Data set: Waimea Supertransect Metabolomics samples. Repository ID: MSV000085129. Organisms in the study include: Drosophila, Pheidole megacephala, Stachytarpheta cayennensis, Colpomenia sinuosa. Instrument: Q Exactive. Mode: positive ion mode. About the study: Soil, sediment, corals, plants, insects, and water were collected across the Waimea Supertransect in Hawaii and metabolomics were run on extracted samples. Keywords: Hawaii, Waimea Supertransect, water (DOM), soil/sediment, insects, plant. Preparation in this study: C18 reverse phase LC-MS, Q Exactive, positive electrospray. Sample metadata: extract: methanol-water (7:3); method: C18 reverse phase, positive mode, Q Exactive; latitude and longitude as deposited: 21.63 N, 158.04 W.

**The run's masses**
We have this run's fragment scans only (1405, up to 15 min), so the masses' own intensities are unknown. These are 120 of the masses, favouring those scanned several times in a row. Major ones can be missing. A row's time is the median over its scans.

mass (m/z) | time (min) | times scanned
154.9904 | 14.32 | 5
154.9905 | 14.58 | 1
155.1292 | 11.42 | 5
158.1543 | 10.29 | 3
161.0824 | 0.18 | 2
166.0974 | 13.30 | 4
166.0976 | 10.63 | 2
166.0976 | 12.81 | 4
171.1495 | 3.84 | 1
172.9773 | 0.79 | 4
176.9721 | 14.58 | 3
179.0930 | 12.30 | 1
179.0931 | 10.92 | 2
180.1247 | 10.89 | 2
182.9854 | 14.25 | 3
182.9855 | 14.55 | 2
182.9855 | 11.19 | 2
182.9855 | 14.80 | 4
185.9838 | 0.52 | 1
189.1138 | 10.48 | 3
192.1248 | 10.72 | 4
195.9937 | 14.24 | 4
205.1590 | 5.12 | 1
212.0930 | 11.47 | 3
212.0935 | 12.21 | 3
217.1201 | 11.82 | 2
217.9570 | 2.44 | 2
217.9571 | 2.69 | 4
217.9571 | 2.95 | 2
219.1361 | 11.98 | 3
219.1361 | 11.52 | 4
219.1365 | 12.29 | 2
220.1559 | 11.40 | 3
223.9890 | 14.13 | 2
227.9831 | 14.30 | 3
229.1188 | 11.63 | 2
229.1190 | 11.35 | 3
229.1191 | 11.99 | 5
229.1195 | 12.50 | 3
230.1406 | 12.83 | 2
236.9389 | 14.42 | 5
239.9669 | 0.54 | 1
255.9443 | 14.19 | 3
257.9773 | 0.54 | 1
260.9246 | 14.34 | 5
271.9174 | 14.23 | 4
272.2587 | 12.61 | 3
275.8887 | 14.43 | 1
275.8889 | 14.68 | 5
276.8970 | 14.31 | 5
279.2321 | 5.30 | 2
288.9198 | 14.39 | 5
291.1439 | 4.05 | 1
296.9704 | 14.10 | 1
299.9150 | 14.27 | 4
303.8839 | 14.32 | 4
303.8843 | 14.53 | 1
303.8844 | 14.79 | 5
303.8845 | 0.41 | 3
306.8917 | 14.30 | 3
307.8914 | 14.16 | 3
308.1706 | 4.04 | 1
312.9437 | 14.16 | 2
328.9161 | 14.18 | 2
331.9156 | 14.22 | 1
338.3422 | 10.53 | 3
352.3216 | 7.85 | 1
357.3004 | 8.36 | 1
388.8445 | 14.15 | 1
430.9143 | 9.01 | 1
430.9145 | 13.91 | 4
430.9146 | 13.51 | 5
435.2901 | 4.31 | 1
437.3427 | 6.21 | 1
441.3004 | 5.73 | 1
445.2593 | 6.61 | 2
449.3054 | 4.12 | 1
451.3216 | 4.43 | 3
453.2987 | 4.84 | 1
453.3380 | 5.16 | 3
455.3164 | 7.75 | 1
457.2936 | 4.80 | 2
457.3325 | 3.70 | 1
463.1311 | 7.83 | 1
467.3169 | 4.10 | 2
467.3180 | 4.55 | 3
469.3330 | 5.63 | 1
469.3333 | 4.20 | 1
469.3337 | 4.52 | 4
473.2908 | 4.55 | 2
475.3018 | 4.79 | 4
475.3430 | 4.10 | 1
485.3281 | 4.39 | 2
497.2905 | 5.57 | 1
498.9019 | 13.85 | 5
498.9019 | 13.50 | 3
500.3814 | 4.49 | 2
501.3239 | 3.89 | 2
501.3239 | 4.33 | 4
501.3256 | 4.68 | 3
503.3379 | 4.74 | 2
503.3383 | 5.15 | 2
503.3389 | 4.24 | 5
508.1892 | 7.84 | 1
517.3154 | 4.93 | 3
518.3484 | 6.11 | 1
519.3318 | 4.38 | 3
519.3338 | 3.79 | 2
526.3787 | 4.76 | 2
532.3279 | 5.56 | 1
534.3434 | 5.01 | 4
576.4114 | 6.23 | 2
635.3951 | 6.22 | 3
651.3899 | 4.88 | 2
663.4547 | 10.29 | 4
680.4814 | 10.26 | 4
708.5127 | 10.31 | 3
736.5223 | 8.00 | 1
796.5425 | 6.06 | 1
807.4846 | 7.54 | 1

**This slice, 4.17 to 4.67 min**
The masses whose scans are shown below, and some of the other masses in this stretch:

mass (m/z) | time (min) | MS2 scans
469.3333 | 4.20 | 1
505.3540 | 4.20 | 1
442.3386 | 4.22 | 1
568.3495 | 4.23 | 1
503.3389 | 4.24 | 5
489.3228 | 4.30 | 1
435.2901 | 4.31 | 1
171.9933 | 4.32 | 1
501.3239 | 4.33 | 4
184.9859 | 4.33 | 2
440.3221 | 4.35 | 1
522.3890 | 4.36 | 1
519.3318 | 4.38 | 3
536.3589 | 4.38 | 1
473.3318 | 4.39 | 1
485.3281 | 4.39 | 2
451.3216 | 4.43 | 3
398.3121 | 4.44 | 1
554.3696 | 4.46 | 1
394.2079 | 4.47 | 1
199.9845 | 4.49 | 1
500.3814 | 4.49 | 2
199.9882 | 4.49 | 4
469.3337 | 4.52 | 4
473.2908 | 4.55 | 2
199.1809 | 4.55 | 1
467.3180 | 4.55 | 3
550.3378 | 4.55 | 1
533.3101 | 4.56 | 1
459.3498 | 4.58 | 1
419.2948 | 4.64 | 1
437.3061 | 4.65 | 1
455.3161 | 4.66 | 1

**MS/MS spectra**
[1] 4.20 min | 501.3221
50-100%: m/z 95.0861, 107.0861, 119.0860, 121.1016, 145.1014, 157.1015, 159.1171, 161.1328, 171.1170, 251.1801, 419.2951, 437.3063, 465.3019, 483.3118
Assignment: Ion formula C30H45O6+; adduct and structure open. Estimated probability 1.00.
Assigned peaks: 95.0861 = C7H11+; 107.0861 = C8H11+; 119.0860 = C9H11+; 121.1016 = C9H13+; 145.1014 = C11H13+; 157.1015 = C12H13+; 159.1171 = C12H15+; 161.1328 = C12H17+; 171.1170 = C13H15+; 251.1801 = C19H23+; 419.2951 = C29H39O2+; 437.3063 = C29H41O3+ loss of CH2O2 + H2O; 465.3019 = C30H41O4+ loss of 2 H2O; 483.3118 = C30H43O5+ loss of H2O

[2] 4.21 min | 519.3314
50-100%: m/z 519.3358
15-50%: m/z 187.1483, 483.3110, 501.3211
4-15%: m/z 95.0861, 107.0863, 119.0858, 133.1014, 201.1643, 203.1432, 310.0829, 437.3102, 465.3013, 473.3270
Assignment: Ion formula C30H47O7+; adduct and structure open. Estimated probability 0.99.
Assigned peaks: 95.0861 = C7H11+; 107.0863 = C8H11+; 119.0858 = C9H11+; 133.1014 = C10H13+; 187.1483 = C14H19+; 201.1643 = C15H21+; 203.1432 = C14H19O+; 465.3013 = C30H41O4+ loss of 3 H2O; 473.3270 = C29H45O5+ loss of CH2O2; 483.3110 = C30H43O5+ loss of 2 H2O; 501.3211 = C30H45O6+ loss of H2O; 519.3358 = precursor

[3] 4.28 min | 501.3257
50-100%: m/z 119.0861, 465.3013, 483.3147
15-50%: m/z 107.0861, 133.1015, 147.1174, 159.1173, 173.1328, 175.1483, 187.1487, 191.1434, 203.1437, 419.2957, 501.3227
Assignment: By mass alone: 173.1328 C13H17+, 159.1173 C12H15+, 147.1174 C11H15+, 133.1015 C10H13+, 119.0861 C9H11+, 107.0861 C8H11+. No confident formula. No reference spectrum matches.

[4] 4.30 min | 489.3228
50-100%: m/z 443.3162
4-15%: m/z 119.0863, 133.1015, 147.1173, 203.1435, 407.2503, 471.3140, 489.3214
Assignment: Ion formula C29H45O6+; adduct and structure open. Estimated probability 0.99.
Assigned peaks: 119.0863 = C9H11+; 133.1015 = C10H13+; 147.1173 = C11H15+; 203.1435 = C14H19O+; 443.3162 = C28H43O4+ loss of CH2O2; 471.3140 = C29H43O5+ loss of H2O; 489.3214 = precursor

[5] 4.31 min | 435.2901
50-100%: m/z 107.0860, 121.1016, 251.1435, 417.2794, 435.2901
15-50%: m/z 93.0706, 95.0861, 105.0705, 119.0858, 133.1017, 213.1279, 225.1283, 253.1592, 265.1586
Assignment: Ion formula probably C29H39O3+. Estimated probability 0.89.
Assigned peaks: 93.0706 = C7H9+; 95.0861 = C7H11+; 105.0705 = C8H9+; 107.0860 = C8H11+; 119.0858 = C9H11+; 121.1016 = C9H13+; 133.1017 = C10H13+; 213.1279 = C15H17O+; 225.1283 = C16H17O+; 251.1435 = C18H19O+; 253.1592 = C18H21O+; 417.2794 = C29H37O2+ loss of H2O; 435.2901 = precursor

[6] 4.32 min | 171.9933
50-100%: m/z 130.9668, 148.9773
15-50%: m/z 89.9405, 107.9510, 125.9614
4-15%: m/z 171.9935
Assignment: Likely inorganic or metal-containing ion. Estimated probability 0.80.

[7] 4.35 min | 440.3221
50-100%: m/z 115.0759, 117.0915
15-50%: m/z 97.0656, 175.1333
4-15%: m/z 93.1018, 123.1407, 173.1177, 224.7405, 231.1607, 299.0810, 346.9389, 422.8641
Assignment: Likely formula C21H42O8 ([M+NH4]+, ion C21H46NO8+). Estimated probability 0.96. Class: Organooxygen compounds.
Assigned peaks: 97.0656 = C6H9O+; 115.0759 = C6H11O2+; 117.0915 = C6H13O2+; 173.1177 = C9H17O3+; 175.1333 = C9H19O3+; 231.1607 = C12H23O4+
Structure candidates for C21H42O8 [M+NH4]+, most likely first: CC(O)COC(C)COC(C)COC(C)COC(C)COC(C)COCC1CO1 (in silico) 0.13; none of these 0.87

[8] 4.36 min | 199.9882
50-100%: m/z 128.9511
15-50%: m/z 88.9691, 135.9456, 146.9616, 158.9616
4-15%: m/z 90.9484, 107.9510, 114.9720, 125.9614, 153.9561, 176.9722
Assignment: Likely inorganic or metal-containing ion. Estimated probability 0.80.

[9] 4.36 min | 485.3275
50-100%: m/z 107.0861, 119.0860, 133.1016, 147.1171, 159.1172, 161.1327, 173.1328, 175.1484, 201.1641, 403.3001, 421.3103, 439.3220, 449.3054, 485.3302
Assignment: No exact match. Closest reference: Asiatic Acid, CC1CCC2(C(=O)O)CCC3(C)C(=CCC4C5(C)CC(O)C(O)C(C)(CO)C5CCC43C)C2C1C ([M+H-H2O]+ 471.3469), shifted by +13.9793 (+O -H2). Ion formula C30H45O5+. Probably CH2 oxidized to a carbonyl; the site is not known. Treat the relationship as a lead only.
Assigned peaks: 107.0861 = C8H11+; 119.0860 = C9H11+; 133.1016 = C10H13+; 147.1171 = C11H15+; 159.1172 = C12H15+; 161.1327 = C12H17+; 173.1328 = C13H17+; 175.1484 = C13H19+; 201.1641 = C15H21+; 421.3103 = C29H41O2+ loss of CH2O2 + H2O; 439.3220 = C29H43O3+ loss of CH2O2; 449.3054 = C30H41O3+ loss of 2 H2O; 485.3302 = precursor

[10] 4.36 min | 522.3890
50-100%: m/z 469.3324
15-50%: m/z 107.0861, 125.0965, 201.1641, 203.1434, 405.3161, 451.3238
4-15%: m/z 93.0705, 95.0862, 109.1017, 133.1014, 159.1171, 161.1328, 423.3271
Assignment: By mass alone: 161.1328 C12H17+, 159.1171 C12H15+, 133.1014 C10H13+, 125.0965 C8H13O+, 109.1017 C8H13+, 107.0861 C8H11+, 95.0862 C7H11+, 93.0705 C7H9+. No confident formula. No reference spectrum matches.

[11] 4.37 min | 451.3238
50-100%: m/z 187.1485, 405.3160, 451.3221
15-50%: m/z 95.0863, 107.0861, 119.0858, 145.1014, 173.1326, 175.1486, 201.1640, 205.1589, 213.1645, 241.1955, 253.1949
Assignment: Ion formula C30H43O3+; adduct and structure open. Estimated probability 1.00. Class: Prenol lipids.
Assigned peaks: 95.0863 = C7H11+; 107.0861 = C8H11+; 119.0858 = C9H11+; 145.1014 = C11H13+; 173.1326 = C13H17+; 175.1486 = C13H19+; 187.1485 = C14H19+; 201.1640 = C15H21+; 205.1589 = C14H21O+; 213.1645 = C16H21+; 241.1955 = C18H25+; 405.3160 = C29H41O+ loss of CH2O2; 451.3221 = precursor

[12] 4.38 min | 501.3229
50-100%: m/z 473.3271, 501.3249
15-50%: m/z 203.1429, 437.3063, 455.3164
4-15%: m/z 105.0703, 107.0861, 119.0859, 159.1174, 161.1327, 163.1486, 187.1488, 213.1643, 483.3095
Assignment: Ion formula probably C30H45O6+. This ion alone may not settle the call. Estimated probability 0.87.
Assigned peaks: 105.0703 = C8H9+; 107.0861 = C8H11+; 119.0859 = C9H11+; 159.1174 = C12H15+; 161.1327 = C12H17+; 163.1486 = C12H19+; 187.1488 = C14H19+; 203.1429 = C14H19O+; 213.1643 = C16H21+; 437.3063 = C29H41O3+ loss of CH2O2 + H2O; 455.3164 = C29H43O4+ loss of CH2O2; 473.3271 = C29H45O5+ loss of CO; 501.3249 = precursor

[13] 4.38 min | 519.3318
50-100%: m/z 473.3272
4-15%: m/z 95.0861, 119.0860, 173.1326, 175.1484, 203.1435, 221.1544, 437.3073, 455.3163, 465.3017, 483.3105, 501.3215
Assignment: [M+H]+ of C30H46O7; a weak lead is CC1(C)CCC2(C(=O)O)CCC3(C)C(=CCC4C5(C)CC(O)C(O)C(C)(C(=O)O)C5CCC43C)C2C1O or something close to it. Estimated probability 0.50.
Assigned peaks: 95.0861 = C7H11+; 119.0860 = C9H11+; 173.1326 = C13H17+; 175.1484 = C13H19+; 203.1435 = C14H19O+; 221.1544 = C14H21O2+; 437.3073 = C29H41O3+; 455.3163 = C29H43O4+ loss of CH2O2 + H2O; 465.3017 = C30H41O4+ loss of 3 H2O; 473.3272 = C29H45O5+ loss of CH2O2; 483.3105 = C30H43O5+ loss of 2 H2O; 501.3215 = C30H45O6+ loss of H2O

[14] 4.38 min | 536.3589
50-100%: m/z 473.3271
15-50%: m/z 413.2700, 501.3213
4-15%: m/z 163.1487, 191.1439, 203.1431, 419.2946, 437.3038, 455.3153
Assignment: Comes out with scan 13, and together they fit one molecule, C30H46O7, as [M+H]+ there and [M+NH4]+ here. So this ion is probably C30H50NO7+.
Assigned peaks: 163.1487 = C12H19+; 191.1439 = C13H19O+; 203.1431 = C14H19O+; 419.2946 = C29H39O2+; 473.3271 = C29H45O5+ loss of CH5NO2; 501.3213 = C30H45O6+ loss of H2O + NH3

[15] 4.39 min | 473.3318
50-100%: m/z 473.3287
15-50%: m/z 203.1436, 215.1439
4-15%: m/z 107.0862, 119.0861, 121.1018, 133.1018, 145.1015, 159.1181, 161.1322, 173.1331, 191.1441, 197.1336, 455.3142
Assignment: By mass alone: 173.1331 C13H17+, 145.1015 C11H13+, 133.1018 C10H13+, 121.1018 C9H13+, 119.0861 C9H11+, 107.0862 C8H11+. No confident formula. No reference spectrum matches.

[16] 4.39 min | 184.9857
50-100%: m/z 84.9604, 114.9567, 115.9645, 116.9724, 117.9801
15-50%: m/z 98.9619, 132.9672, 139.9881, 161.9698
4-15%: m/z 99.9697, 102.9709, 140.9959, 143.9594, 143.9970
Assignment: Likely inorganic or metal-containing ion. Estimated probability 0.80.

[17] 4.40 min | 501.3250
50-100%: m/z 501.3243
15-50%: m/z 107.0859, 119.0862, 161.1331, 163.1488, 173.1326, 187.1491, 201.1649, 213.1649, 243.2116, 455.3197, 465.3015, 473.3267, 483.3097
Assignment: Neutral losses: CH2O2 to 455.3197. By mass alone: 173.1326 C13H17+, 163.1488 C12H19+, 161.1331 C12H17+, 119.0862 C9H11+, 107.0859 C8H11+. No confident formula. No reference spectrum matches.

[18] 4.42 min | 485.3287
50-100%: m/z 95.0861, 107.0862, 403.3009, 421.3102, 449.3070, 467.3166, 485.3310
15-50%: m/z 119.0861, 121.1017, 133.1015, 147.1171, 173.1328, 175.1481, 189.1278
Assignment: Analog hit: Asiatic Acid | CC1CCC2(C(=O)O)CCC3(C)C(=CCC4C5(C)CC(O)C(O)C(C)(CO)C5CCC43C)C2C1C | [M+H-H2O]+ | delta +13.9793 | +O -H2. Ion formula C30H45O5+. The link is tentative.
Assigned peaks: 95.0861 = C7H11+; 107.0862 = C8H11+; 119.0861 = C9H11+; 121.1017 = C9H13+; 133.1015 = C10H13+; 147.1171 = C11H15+; 173.1328 = C13H17+; 175.1481 = C13H19+; 189.1278 = C13H17O+; 421.3102 = C29H41O2+ loss of CH2O2 + H2O; 449.3070 = C30H41O3+ loss of 2 H2O; 467.3166 = C30H43O4+ loss of H2O; 485.3310 = precursor

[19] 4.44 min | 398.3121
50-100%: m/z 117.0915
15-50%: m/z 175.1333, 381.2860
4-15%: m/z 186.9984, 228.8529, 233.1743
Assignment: Likely formula C19H40O7 ([M+NH4]+, ion C19H44NO7+). Estimated probability 0.99.
Assigned peaks: 117.0915 = C6H13O2+; 175.1333 = C9H19O3+; 381.2860 = C19H41O7+ loss of NH3
Structure candidates for C19H40O7 [M+NH4]+, most likely first: COCC(C)OCC(C)OCC(C)OCC(C)OCC(C)OCC(C)O 0.24; COC(C)COC(C)COC(C)COC(C)COC(C)COC(C)CO 0.19; COCCCOCCCOCCCOCCCOCCCOCCCO 0.03; none of these 0.54

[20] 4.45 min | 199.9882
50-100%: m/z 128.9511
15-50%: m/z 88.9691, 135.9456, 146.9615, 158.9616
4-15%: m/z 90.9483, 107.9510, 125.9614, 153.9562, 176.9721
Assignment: Likely inorganic or metal-containing ion. Estimated probability 0.80.

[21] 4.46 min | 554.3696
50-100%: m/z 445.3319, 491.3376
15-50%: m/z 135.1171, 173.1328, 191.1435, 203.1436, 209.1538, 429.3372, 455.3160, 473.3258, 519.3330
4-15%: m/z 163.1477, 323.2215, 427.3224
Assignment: Ion formula probably C30H52NO8+. Estimated probability 0.81.
Assigned peaks: 135.1171 = C10H15+; 173.1328 = C13H17+; 191.1435 = C13H19O+; 203.1436 = C14H19O+; 209.1538 = C13H21O2+; 427.3224 = C28H43O3+; 429.3372 = C28H45O3+; 445.3319 = C28H45O4+; 455.3160 = C29H43O4+; 491.3376 = C29H47O6+ loss of CH5NO2; 519.3330 = C30H47O7+ loss of H2O + NH3

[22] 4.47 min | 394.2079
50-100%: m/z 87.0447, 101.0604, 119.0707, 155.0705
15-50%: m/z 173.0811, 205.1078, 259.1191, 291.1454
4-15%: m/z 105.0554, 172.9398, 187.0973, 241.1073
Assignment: Likely formula C17H28O9 ([M+NH4]+, ion C17H32NO9+). Estimated probability 0.99.
Assigned peaks: 87.0447 = C4H7O2+; 101.0604 = C5H9O2+; 105.0554 = C4H9O3+; 119.0707 = C5H11O3+; 155.0705 = C8H11O3+; 173.0811 = C8H13O4+; 187.0973 = C9H15O4+; 205.1078 = C9H17O5+; 259.1191 = C12H19O6+; 291.1454 = C13H23O7+

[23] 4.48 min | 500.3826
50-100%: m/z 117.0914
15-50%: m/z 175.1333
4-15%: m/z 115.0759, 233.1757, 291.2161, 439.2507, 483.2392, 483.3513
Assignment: Tentatively PPG (8), CC(O)COC(C)COC(C)COC(C)COC(C)COC(C)COC(C)COC(C)CO (C24H50O9, [M+NH4]+). Estimated probability 0.65. Class: Organooxygen compounds.
Assigned peaks: 115.0759 = C6H11O2+; 117.0914 = C6H13O2+; 175.1333 = C9H19O3+; 233.1757 = C12H25O4+
Structure candidates for C24H50O9 [M+NH4]+, most likely first: PPG (8), CC(O)COC(C)COC(C)COC(C)COC(C)COC(C)COC(C)COC(C)CO 0.65; OCCCOCCCOCCCOCCCOCCCOCCCOCCCOCCCO 0.05; CC(O)COC(C)COC(C)COC(C)COCC(C)OCC(C)OCC(C)OCC(C)O 0.04; none of these 0.26

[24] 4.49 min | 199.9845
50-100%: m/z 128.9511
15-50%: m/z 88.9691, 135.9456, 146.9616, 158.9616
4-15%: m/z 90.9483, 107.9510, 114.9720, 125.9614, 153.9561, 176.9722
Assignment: Likely inorganic or metal-containing ion. Estimated probability 0.80.

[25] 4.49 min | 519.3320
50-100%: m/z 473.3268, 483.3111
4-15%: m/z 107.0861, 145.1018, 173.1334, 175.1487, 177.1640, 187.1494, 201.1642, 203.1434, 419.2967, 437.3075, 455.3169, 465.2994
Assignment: Ion formula C30H47O7+; adduct and structure open. Estimated probability 1.00.
Assigned peaks: 107.0861 = C8H11+; 145.1018 = C11H13+; 173.1334 = C13H17+; 175.1487 = C13H19+; 177.1640 = C13H21+; 187.1494 = C14H19+; 201.1642 = C15H21+; 203.1434 = C14H19O+; 419.2967 = C29H39O2+; 437.3075 = C29H41O3+; 455.3169 = C29H43O4+ loss of CH2O2 + H2O; 473.3268 = C29H45O5+ loss of CH2O2; 483.3111 = C30H43O5+ loss of 2 H2O

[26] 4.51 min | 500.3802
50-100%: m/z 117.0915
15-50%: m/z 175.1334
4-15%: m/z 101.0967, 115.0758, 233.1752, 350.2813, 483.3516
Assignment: Tentatively PPG (8), CC(O)COC(C)COC(C)COC(C)COC(C)COC(C)COC(C)COC(C)CO (C24H50O9, [M+NH4]+). Estimated probability 0.65. Class: Organooxygen compounds.
Assigned peaks: 101.0967 = C6H13O+; 115.0758 = C6H11O2+; 117.0915 = C6H13O2+; 175.1334 = C9H19O3+; 233.1752 = C12H25O4+
Structure candidates for C24H50O9 [M+NH4]+, most likely first: PPG (8), CC(O)COC(C)COC(C)COC(C)COC(C)COC(C)COC(C)COC(C)CO 0.65; OCCCOCCCOCCCOCCCOCCCOCCCOCCCOCCCO 0.05; CC(O)COC(C)COC(C)COC(C)COCC(C)OCC(C)OCC(C)OCC(C)O 0.04; none of these 0.26

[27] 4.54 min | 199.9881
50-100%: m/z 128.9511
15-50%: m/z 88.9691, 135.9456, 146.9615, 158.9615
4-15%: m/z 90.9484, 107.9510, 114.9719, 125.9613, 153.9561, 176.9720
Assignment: Likely inorganic or metal-containing ion. Estimated probability 0.80.

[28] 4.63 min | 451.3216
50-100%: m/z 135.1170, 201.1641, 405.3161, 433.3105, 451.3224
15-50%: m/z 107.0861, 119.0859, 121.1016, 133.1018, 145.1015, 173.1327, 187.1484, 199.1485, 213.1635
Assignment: Tentative: Dysolenticin B (C30H42O3, [M+H]+), CC(C)=CC1C=C(C2CCC3(C)C4=CCC5C(C)(C)C(=O)CCC5(C)C4CCC23C)C(=O)O1, or a close isomer.
Assigned peaks: 107.0861 = C8H11+; 119.0859 = C9H11+; 121.1016 = C9H13+; 133.1018 = C10H13+; 135.1170 = C10H15+; 145.1015 = C11H13+; 173.1327 = C13H17+; 187.1484 = C14H19+; 199.1485 = C15H19+; 201.1641 = C15H21+; 405.3161 = C29H41O+ loss of CH2O2; 433.3105 = C30H41O2+ loss of H2O; 451.3224 = precursor

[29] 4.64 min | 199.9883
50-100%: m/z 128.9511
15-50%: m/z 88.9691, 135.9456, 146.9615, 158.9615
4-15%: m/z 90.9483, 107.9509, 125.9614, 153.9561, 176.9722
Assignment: Likely inorganic or metal-containing ion. Estimated probability 0.80.

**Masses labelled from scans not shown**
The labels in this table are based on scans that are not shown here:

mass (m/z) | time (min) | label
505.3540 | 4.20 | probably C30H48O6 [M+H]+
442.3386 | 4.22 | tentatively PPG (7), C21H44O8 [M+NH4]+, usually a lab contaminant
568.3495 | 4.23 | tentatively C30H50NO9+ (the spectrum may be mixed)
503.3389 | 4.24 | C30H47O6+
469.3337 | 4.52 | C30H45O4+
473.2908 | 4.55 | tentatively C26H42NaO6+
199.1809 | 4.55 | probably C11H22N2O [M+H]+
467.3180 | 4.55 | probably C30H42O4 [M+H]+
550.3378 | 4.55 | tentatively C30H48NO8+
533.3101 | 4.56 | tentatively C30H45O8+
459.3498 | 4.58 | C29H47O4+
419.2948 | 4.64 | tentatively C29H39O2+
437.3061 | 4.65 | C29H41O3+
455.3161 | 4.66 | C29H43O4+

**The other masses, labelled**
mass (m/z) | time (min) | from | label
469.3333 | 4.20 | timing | probably [M+H-2H2O]+ of the molecule that gives 505.3540 (C30H48O6)
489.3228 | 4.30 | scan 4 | C29H45O6+
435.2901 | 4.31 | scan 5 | tentatively C29H39O3+
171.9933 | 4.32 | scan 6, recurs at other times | probably an inorganic or metal-containing ion (perhaps background, or a peak's tail)
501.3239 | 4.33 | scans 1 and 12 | C30H45O6+
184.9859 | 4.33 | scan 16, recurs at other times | probably an inorganic or metal-containing ion (perhaps background, or a peak's tail)
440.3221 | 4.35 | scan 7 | probably C21H42O8 [M+NH4]+
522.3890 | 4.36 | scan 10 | unlabelled
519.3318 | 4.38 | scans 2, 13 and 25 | tentatively CC1(C)CCC2(C(=O)O)CCC3(C)C(=CCC4C5(C)CC(O)C(O)C(C)(C(=O)O)C5CCC43C)C2C1O or an isomer, C30H46O7 [M+H]+
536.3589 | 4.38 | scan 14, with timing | probably [M+NH4]+ of the molecule that gives 519.3318 (C30H46O7)
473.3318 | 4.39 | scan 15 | unlabelled
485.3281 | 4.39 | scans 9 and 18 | C30H45O5+
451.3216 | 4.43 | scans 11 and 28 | tentatively Dysolenticin B or an isomer, C30H42O3 [M+H]+
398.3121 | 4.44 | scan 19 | probably C19H40O7 [M+NH4]+
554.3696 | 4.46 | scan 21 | tentatively C30H52NO8+
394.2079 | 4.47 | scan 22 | probably C17H28O9 [M+NH4]+
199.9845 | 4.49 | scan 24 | probably an inorganic or metal-containing ion
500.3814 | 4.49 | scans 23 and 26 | tentatively PPG (8), C24H50O9 [M+NH4]+, usually a lab contaminant
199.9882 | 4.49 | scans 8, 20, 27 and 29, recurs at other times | probably an inorganic or metal-containing ion (perhaps background, or a peak's tail)

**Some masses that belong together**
- At 4.20 min, 2 masses probably come from one molecule, C30H48O6: 505.3540 [M+H]+ and 469.3333 [M+H-2H2O]+.
- At 4.38 min, 2 masses probably come from one molecule, tentatively CC1(C)CCC2(C(=O)O)CCC3(C)C(=CCC4C5(C)CC(O)C(O)C(C)(C(=O)O)C5CCC43C)C2C1O or an isomer (C30H46O7): 519.3318 [M+H]+ and 536.3589 [M+NH4]+.